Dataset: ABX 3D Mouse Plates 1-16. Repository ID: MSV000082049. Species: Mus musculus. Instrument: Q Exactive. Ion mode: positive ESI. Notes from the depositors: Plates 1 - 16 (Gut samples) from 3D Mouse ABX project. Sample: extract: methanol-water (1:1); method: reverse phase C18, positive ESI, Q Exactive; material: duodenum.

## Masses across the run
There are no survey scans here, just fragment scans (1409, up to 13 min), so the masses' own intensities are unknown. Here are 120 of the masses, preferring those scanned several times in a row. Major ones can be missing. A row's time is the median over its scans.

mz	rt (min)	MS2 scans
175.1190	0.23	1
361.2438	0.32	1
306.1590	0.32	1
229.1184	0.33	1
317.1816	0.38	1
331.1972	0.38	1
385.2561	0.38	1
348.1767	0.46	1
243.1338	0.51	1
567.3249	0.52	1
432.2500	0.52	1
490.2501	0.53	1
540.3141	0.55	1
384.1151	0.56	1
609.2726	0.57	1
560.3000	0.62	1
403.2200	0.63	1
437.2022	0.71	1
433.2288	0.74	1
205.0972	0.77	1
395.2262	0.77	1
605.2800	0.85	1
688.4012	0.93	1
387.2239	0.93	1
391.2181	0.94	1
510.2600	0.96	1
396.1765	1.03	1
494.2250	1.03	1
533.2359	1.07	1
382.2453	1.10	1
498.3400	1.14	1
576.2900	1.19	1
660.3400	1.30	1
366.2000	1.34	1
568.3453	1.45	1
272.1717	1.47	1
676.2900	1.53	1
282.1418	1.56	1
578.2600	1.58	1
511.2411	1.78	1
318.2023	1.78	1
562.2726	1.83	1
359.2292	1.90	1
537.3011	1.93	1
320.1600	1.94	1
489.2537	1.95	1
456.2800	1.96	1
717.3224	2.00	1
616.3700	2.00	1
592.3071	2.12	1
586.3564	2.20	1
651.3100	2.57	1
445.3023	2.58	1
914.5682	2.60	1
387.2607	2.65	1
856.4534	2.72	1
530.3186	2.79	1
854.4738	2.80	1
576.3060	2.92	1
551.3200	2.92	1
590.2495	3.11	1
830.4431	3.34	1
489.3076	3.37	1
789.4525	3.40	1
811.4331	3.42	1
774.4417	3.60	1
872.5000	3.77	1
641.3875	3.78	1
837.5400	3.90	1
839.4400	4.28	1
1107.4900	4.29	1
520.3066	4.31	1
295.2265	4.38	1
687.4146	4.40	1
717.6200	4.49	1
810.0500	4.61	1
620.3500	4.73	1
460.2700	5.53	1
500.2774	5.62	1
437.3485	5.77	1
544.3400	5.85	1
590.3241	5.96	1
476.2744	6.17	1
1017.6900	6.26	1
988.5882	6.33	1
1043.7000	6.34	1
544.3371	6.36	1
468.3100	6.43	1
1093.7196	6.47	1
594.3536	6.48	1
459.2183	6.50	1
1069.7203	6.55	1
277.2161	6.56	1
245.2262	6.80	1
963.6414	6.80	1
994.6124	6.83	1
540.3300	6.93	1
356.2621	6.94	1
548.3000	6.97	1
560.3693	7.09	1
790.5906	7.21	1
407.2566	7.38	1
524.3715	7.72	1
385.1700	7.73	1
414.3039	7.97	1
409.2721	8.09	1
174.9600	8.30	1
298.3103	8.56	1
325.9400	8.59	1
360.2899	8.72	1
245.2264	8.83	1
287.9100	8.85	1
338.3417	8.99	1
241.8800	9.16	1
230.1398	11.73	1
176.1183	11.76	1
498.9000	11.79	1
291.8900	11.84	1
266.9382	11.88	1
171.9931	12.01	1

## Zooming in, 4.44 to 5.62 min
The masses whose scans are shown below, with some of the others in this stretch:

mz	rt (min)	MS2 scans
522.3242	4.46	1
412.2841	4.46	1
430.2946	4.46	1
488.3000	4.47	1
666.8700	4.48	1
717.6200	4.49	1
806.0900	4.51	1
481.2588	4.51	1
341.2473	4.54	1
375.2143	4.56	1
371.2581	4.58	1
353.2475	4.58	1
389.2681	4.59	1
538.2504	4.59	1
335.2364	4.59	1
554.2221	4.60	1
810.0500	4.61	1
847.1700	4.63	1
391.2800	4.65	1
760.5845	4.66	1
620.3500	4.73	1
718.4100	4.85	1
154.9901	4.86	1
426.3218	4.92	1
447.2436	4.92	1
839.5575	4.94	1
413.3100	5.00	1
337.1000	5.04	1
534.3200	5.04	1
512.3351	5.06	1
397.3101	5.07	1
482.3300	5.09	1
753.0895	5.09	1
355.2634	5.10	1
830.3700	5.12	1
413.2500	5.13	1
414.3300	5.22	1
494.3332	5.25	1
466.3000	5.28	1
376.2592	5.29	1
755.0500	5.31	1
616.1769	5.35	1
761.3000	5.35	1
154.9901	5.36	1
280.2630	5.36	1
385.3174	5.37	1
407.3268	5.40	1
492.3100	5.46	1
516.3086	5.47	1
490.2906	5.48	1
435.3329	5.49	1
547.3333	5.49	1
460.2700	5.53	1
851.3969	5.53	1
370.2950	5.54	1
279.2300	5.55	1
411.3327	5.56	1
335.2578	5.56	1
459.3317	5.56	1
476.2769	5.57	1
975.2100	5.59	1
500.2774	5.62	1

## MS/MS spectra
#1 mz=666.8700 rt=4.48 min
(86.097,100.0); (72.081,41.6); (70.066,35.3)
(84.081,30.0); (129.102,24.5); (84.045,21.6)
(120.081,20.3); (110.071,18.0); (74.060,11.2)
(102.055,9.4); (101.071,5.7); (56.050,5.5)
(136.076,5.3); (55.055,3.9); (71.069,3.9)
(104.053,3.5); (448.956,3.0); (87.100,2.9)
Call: Small ions: 86.097 C5H12N+, 84.081 C5H10N+, 84.045 C4H6NO+, 72.081 C4H10N+, 70.066 C4H8N+. Possible markers: 86.097 (leucine or isoleucine immonium), 84.081 (lysine or pipecolate immonium), 84.045 (glutamate or glutamine fragment).

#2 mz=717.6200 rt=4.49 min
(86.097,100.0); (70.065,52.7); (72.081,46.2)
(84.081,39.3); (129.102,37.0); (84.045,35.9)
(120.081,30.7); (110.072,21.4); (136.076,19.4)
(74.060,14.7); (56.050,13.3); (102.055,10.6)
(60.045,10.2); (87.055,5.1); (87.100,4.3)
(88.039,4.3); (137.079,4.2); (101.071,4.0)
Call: Small ions: 86.097 C5H12N+, 84.081 C5H10N+, 84.045 C4H6NO+, 72.081 C4H10N+, 70.065 C4H8N+. Possible markers: 86.097 (leucine or isoleucine immonium), 84.081 (lysine or pipecolate immonium), 84.045 (glutamate or glutamine fragment).

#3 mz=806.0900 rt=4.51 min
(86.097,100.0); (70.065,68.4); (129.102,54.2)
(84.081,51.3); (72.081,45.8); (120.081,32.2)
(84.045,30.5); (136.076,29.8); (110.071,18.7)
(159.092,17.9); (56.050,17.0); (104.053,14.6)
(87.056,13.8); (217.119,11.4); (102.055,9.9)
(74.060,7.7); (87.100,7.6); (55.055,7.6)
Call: Small ions: 120.081 C8H10N+, 86.097 C5H12N+, 84.081 C5H10N+, 72.081 C4H10N+, 70.065 C4H8N+. Possible markers: 120.081 (phenylalanine immonium), 86.097 (leucine or isoleucine immonium), 84.081 (lysine or pipecolate immonium).

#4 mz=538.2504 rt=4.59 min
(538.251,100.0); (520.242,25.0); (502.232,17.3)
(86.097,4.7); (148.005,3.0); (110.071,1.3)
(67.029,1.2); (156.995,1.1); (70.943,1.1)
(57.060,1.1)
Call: Small ions: 110.071 C5H8N3+, 86.097 C5H12N+. Possible markers: 86.097 (leucine or isoleucine immonium).

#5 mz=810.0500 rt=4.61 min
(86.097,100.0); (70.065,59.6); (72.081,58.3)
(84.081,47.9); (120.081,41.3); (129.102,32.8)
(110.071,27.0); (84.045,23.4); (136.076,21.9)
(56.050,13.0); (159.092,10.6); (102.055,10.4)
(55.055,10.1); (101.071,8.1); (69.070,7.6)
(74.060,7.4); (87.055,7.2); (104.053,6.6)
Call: Small ions: 120.081 C8H10N+, 86.097 C5H12N+, 84.081 C5H10N+, 72.081 C4H10N+, 70.065 C4H8N+. Possible markers: 120.081 (phenylalanine immonium), 86.097 (leucine or isoleucine immonium), 84.081 (lysine or pipecolate immonium).

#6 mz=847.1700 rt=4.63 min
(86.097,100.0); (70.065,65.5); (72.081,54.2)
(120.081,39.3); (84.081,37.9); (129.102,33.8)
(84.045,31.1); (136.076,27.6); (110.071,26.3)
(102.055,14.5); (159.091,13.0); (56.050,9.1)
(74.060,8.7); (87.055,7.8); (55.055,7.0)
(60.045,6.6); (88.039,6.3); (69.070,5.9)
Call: Small ions: 120.081 C8H10N+, 86.097 C5H12N+, 84.081 C5H10N+, 72.081 C4H10N+, 70.065 C4H8N+. Possible markers: 120.081 (phenylalanine immonium), 86.097 (leucine or isoleucine immonium), 84.081 (lysine or pipecolate immonium).

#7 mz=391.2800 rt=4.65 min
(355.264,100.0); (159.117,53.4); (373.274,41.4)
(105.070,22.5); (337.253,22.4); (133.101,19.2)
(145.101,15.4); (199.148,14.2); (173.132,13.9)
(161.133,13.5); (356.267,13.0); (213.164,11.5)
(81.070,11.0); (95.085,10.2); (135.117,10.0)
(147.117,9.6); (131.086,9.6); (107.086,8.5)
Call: Small ions: 173.132 C13H17+, 159.117 C12H15+, 145.101 C11H13+, 133.101 C10H13+, 105.070 C8H9+.

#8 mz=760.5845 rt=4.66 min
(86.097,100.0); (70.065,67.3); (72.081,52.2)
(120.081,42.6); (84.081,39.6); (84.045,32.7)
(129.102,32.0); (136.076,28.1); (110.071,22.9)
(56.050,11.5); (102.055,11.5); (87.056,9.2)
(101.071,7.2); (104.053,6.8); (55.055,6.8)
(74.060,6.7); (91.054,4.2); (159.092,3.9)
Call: Small ions: 120.081 C8H10N+, 86.097 C5H12N+, 84.081 C5H10N+, 72.081 C4H10N+, 70.065 C4H8N+. Possible markers: 120.081 (phenylalanine immonium), 86.097 (leucine or isoleucine immonium), 84.081 (lysine or pipecolate immonium).

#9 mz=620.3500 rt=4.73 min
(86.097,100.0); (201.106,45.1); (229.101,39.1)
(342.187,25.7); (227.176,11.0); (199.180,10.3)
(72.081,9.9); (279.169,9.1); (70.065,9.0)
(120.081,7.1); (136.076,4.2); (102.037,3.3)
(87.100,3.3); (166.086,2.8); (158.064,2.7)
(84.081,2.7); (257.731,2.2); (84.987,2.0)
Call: Small ions: 120.081 C8H10N+, 86.097 C5H12N+, 72.081 C4H10N+, 70.065 C4H8N+. Possible markers: 86.097 (leucine or isoleucine immonium).

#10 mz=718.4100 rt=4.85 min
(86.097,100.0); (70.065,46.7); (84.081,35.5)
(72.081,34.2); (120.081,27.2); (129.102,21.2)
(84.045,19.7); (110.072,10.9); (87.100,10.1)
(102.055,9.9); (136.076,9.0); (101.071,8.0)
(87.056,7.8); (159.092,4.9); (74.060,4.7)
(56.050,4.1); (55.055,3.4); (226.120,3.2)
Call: Ion formula probably C35H56N7O9+. This ion alone may not settle the call. Estimated probability 0.58.

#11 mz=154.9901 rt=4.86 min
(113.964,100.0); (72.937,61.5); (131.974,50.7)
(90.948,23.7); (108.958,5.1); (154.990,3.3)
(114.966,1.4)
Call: Likely inorganic or metal-containing ion. Estimated probability 0.80.

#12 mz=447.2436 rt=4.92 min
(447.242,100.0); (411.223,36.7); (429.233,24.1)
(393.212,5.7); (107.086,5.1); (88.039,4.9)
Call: Precursor loses H2O to 429.233, 2 H2O to 411.223. Ion formula probably C28H32FN2O2+. Estimated probability 0.85.

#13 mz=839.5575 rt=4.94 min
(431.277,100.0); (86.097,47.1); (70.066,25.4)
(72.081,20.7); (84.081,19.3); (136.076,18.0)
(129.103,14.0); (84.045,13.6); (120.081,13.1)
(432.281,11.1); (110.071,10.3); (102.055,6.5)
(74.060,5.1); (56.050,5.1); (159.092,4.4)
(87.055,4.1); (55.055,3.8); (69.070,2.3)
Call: Small ions: 136.076 C8H10NO+, 86.097 C5H12N+, 84.081 C5H10N+, 72.081 C4H10N+, 70.066 C4H8N+. Possible markers: 136.076 (tyrosine immonium), 86.097 (leucine or isoleucine immonium), 84.081 (lysine or pipecolate immonium).

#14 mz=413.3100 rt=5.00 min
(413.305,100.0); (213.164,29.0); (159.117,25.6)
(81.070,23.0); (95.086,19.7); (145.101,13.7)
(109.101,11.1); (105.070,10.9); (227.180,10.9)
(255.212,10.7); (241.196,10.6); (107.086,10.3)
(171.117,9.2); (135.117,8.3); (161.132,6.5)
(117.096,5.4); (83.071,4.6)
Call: Small ions: 159.117 C12H15+, 145.101 C11H13+, 109.101 C8H13+, 95.086 C7H11+, 81.070 C6H9+.

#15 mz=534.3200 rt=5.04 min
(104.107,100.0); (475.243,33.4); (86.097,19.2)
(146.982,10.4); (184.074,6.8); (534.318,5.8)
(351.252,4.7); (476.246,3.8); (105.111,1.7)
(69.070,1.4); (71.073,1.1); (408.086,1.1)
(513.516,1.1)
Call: A weak lead: LPC 16:0;O, C24H50NO8P, [M+Na]+. Estimated probability 0.97.

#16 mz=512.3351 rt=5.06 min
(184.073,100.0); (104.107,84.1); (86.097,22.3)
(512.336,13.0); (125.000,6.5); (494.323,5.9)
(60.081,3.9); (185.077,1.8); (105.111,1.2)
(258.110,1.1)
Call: A weak lead: LPC 16:0;O, C24H50NO8P, [M+H]+. Estimated probability 0.99.

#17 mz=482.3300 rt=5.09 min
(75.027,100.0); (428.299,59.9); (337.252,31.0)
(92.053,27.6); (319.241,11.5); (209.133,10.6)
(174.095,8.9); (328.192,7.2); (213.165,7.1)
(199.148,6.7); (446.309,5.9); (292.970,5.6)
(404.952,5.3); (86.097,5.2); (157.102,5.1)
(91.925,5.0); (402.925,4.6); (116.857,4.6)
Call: Precursor loses 3 H2O to 428.299. [M+H]+ of C27H47NO4S; best candidate, uncertain: CSCCNC(=O)CCC(C)C1CCC2C3C(O)CC4CC(O)CCC4(C)C3CC(O)C12C. Estimated probability 0.51. Class: Steroids and steroid derivatives.
Structure candidates for C27H47NO4S [M+H]+, most likely first:
- CSCCNC(=O)CCC(C)C1CCC2C3C(O)CC4CC(O)CCC4(C)C3CC(O)C12C 0.51
- CSCCNC(=O)CCC(C)C1CCC2C3C(O)C(O)C4CC(O)CCC4(C)C3CCC12C 0.23
- something else 0.26

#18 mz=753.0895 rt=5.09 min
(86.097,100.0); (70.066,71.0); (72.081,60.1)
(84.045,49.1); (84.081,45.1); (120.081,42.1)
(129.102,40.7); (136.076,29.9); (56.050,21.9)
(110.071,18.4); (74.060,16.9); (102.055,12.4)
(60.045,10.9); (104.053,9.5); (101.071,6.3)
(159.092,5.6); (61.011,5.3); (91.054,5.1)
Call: Small ions: 86.097 C5H12N+, 84.081 C5H10N+, 84.045 C4H6NO+, 72.081 C4H10N+, 70.066 C4H8N+. Possible markers: 86.097 (leucine or isoleucine immonium), 84.081 (lysine or pipecolate immonium), 84.045 (glutamate or glutamine fragment).

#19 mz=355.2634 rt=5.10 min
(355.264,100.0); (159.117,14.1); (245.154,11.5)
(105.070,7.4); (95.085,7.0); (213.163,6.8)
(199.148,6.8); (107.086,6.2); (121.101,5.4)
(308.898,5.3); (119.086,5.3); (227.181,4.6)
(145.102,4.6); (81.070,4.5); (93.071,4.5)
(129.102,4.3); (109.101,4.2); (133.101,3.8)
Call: Small ions: 159.117 C12H15+, 121.101 C9H13+, 107.086 C8H11+, 105.070 C8H9+, 95.085 C7H11+. Candidate ion formulas, none certain: C24H35O2+, score 0.82. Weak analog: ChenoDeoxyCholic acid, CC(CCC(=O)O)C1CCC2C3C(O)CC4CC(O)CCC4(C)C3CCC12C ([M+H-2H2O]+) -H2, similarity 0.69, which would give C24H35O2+.

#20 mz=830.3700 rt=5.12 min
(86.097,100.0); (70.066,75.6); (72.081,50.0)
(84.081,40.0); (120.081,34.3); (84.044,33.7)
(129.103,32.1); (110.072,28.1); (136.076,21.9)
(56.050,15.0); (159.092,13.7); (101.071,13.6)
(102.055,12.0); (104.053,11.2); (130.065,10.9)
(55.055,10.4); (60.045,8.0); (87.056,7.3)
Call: Small ions: 120.081 C8H10N+, 86.097 C5H12N+, 84.081 C5H10N+, 72.081 C4H10N+, 70.066 C4H8N+. Possible markers: 120.081 (phenylalanine immonium), 86.097 (leucine or isoleucine immonium), 84.081 (lysine or pipecolate immonium).

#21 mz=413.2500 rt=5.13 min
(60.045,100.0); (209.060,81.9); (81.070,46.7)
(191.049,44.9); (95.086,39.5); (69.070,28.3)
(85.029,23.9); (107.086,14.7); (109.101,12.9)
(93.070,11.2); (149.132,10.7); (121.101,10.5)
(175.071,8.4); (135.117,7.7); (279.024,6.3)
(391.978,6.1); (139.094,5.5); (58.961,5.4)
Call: Small ions: 95.086 C7H11+, 85.029 C4H5O2+, 81.070 C6H9+, 69.070 C5H9+, 60.045 C2H6NO+.

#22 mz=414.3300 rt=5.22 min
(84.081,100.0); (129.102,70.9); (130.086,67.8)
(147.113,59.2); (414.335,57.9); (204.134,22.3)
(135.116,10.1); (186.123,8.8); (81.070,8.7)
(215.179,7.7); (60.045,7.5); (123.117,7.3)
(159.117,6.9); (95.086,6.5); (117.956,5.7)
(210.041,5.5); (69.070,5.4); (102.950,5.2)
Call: Small ions: 147.113 C6H15N2O2+, 135.116 C10H15+, 130.086 C6H12NO2+, 84.081 C5H10N+, 81.070 C6H9+. Possible markers: 84.081 (lysine or pipecolate immonium).

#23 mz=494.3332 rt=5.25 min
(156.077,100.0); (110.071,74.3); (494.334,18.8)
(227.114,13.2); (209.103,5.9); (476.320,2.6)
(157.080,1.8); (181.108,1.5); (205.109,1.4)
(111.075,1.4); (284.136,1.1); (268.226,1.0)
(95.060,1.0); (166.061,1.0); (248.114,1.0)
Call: Tentatively CCCCCCCCCCCCCC(=O)NCC(=O)NC(C)C(=O)NC(Cc1cnc[nH]1)C(=O)O or a related isomer (C25H43N5O5, [M+H]+). Estimated probability 0.66.

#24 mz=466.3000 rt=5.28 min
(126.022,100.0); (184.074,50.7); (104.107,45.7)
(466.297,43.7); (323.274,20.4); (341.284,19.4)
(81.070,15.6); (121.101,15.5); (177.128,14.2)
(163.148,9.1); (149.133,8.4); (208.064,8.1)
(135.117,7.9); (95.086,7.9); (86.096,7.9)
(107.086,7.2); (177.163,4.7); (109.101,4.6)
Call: Small ions: 163.148 C12H19+, 149.133 C11H17+, 121.101 C9H13+, 104.107 C5H14NO+, 81.070 C6H9+. Possible markers: 104.107 (choline). Candidate ion formulas, none certain: C26H44NO4S+, score 0.34. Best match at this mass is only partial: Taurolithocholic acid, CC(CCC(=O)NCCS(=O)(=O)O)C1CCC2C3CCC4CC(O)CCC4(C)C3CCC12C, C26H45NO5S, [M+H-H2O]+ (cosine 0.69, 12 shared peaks). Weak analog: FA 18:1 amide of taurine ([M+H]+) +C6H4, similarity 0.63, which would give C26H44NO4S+.

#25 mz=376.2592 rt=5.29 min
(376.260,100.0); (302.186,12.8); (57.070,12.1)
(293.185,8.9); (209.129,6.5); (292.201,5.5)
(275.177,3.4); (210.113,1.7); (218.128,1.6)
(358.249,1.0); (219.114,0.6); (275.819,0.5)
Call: [M+H]+ of C21H33N3O3, probably CC(C)(C)C(=O)Nc1cc(NC(=O)C(C)(C)C)cc(NC(=O)C(C)(C)C)c1. Estimated probability 0.75.
Structure candidates for C21H33N3O3 [M+H]+, most likely first:
- CC(C)(C)C(=O)Nc1cc(NC(=O)C(C)(C)C)cc(NC(=O)C(C)(C)C)c1 0.75
- something else 0.25

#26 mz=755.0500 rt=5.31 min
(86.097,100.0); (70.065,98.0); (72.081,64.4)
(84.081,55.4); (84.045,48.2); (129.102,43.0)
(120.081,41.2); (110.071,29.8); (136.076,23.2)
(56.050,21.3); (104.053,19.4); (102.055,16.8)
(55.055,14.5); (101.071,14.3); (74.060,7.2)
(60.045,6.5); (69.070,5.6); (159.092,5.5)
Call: Small ions: 86.097 C5H12N+, 84.081 C5H10N+, 84.045 C4H6NO+, 72.081 C4H10N+, 70.065 C4H8N+. Possible markers: 86.097 (leucine or isoleucine immonium), 84.081 (lysine or pipecolate immonium), 84.045 (glutamate or glutamine fragment).

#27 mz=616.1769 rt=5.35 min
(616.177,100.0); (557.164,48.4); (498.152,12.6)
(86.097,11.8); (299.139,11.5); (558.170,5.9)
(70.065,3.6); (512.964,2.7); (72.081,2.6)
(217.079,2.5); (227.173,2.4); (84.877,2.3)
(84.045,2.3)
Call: Small ions: 86.097 C5H12N+, 72.081 C4H10N+, 70.065 C4H8N+. Possible markers: 86.097 (leucine or isoleucine immonium).

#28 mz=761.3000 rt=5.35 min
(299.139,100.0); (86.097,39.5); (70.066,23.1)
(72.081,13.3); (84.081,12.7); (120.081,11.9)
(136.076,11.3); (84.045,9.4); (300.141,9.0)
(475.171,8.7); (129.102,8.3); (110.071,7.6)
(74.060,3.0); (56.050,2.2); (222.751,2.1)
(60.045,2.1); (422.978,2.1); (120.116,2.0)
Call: Ion formula probably C39H45N4O12+. Estimated probability 0.62.

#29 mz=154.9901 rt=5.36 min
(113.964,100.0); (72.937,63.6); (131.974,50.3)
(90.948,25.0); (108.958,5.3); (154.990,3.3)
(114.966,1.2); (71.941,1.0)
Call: Likely inorganic or metal-containing ion. Estimated probability 0.80.

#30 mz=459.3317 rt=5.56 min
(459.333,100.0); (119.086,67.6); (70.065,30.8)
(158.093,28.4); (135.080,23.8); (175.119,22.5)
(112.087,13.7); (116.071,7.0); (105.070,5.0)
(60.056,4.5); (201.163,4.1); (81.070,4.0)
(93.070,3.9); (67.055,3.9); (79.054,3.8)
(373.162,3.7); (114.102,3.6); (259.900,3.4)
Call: A weak lead: FA 20:5 amide of arginine, C26H42N4O3, [M+H]+. Estimated probability 0.52.

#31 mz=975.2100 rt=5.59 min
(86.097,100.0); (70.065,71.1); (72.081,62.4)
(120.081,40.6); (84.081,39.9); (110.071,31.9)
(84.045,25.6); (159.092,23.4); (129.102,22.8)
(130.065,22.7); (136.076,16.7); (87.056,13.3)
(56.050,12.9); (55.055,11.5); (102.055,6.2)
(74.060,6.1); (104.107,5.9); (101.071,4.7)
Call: Small ions: 120.081 C8H10N+, 86.097 C5H12N+, 84.081 C5H10N+, 72.081 C4H10N+, 70.065 C4H8N+. Possible markers: 120.081 (phenylalanine immonium), 86.097 (leucine or isoleucine immonium), 84.081 (lysine or pipecolate immonium).

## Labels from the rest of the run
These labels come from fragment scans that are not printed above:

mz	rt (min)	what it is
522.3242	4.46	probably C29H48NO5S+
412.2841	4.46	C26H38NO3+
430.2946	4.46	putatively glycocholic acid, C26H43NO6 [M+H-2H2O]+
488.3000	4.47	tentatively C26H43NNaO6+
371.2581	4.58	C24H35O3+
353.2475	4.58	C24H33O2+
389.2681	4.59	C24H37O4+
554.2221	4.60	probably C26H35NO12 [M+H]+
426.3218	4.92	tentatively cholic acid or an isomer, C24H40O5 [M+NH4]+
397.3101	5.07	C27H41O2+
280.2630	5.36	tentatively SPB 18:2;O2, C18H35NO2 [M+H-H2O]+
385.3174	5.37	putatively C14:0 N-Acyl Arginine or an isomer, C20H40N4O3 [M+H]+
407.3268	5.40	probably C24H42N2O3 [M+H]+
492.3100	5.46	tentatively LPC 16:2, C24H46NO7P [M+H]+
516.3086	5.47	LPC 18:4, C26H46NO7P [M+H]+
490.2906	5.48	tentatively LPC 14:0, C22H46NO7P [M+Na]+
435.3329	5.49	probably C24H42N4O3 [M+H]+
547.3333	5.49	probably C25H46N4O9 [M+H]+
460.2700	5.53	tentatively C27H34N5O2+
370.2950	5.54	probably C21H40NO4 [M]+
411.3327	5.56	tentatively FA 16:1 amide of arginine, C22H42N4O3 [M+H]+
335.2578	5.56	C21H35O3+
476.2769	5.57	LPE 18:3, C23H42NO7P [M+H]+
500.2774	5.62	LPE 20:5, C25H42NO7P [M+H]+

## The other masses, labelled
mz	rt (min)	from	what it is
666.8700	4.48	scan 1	not assigned
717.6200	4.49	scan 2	not assigned
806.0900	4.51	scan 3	not assigned
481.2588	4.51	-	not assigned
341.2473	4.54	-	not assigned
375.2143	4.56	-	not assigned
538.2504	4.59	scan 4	not assigned
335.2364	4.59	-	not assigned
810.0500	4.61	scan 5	not assigned
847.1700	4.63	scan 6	not assigned
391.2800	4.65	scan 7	not assigned
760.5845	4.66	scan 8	not assigned
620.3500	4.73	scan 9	not assigned
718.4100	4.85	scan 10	tentatively C35H56N7O9+
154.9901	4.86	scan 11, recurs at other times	probably an inorganic or metal-containing ion (perhaps background, or a peak's tail)
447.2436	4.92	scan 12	tentatively C28H32FN2O2+
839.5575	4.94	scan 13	not assigned
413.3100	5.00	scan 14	not assigned
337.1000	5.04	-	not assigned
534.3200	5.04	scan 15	tentatively LPC 16:0;O, C24H50NO8P [M+Na]+
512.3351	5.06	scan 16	tentatively LPC 16:0;O, C24H50NO8P [M+H]+
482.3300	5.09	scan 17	tentatively CSCCNC(=O)CCC(C)C1CCC2C3C(O)CC4CC(O)CCC4(C)C3CC(O)C12C, C27H47NO4S [M+H]+
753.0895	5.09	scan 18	not assigned
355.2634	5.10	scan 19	not assigned
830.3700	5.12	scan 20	not assigned
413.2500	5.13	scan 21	not assigned
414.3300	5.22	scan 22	not assigned
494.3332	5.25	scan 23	tentatively CCCCCCCCCCCCCC(=O)NCC(=O)NC(C)C(=O)NC(Cc1cnc[nH]1)C(=O)O or an isomer, C25H43N5O5 [M+H]+
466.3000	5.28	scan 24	not assigned
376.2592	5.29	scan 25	likely CC(C)(C)C(=O)Nc1cc(NC(=O)C(C)(C)C)cc(NC(=O)C(C)(C)C)c1, C21H33N3O3 [M+H]+, usually a lab contaminant
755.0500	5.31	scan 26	not assigned
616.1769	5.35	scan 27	not assigned
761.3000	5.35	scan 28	tentatively C39H45N4O12+
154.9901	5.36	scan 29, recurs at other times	probably an inorganic or metal-containing ion (perhaps background, or a peak's tail)
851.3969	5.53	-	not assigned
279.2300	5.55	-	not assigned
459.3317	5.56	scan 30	tentatively FA 20:5 amide of arginine, C26H42N4O3 [M+H]+
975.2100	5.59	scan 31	not assigned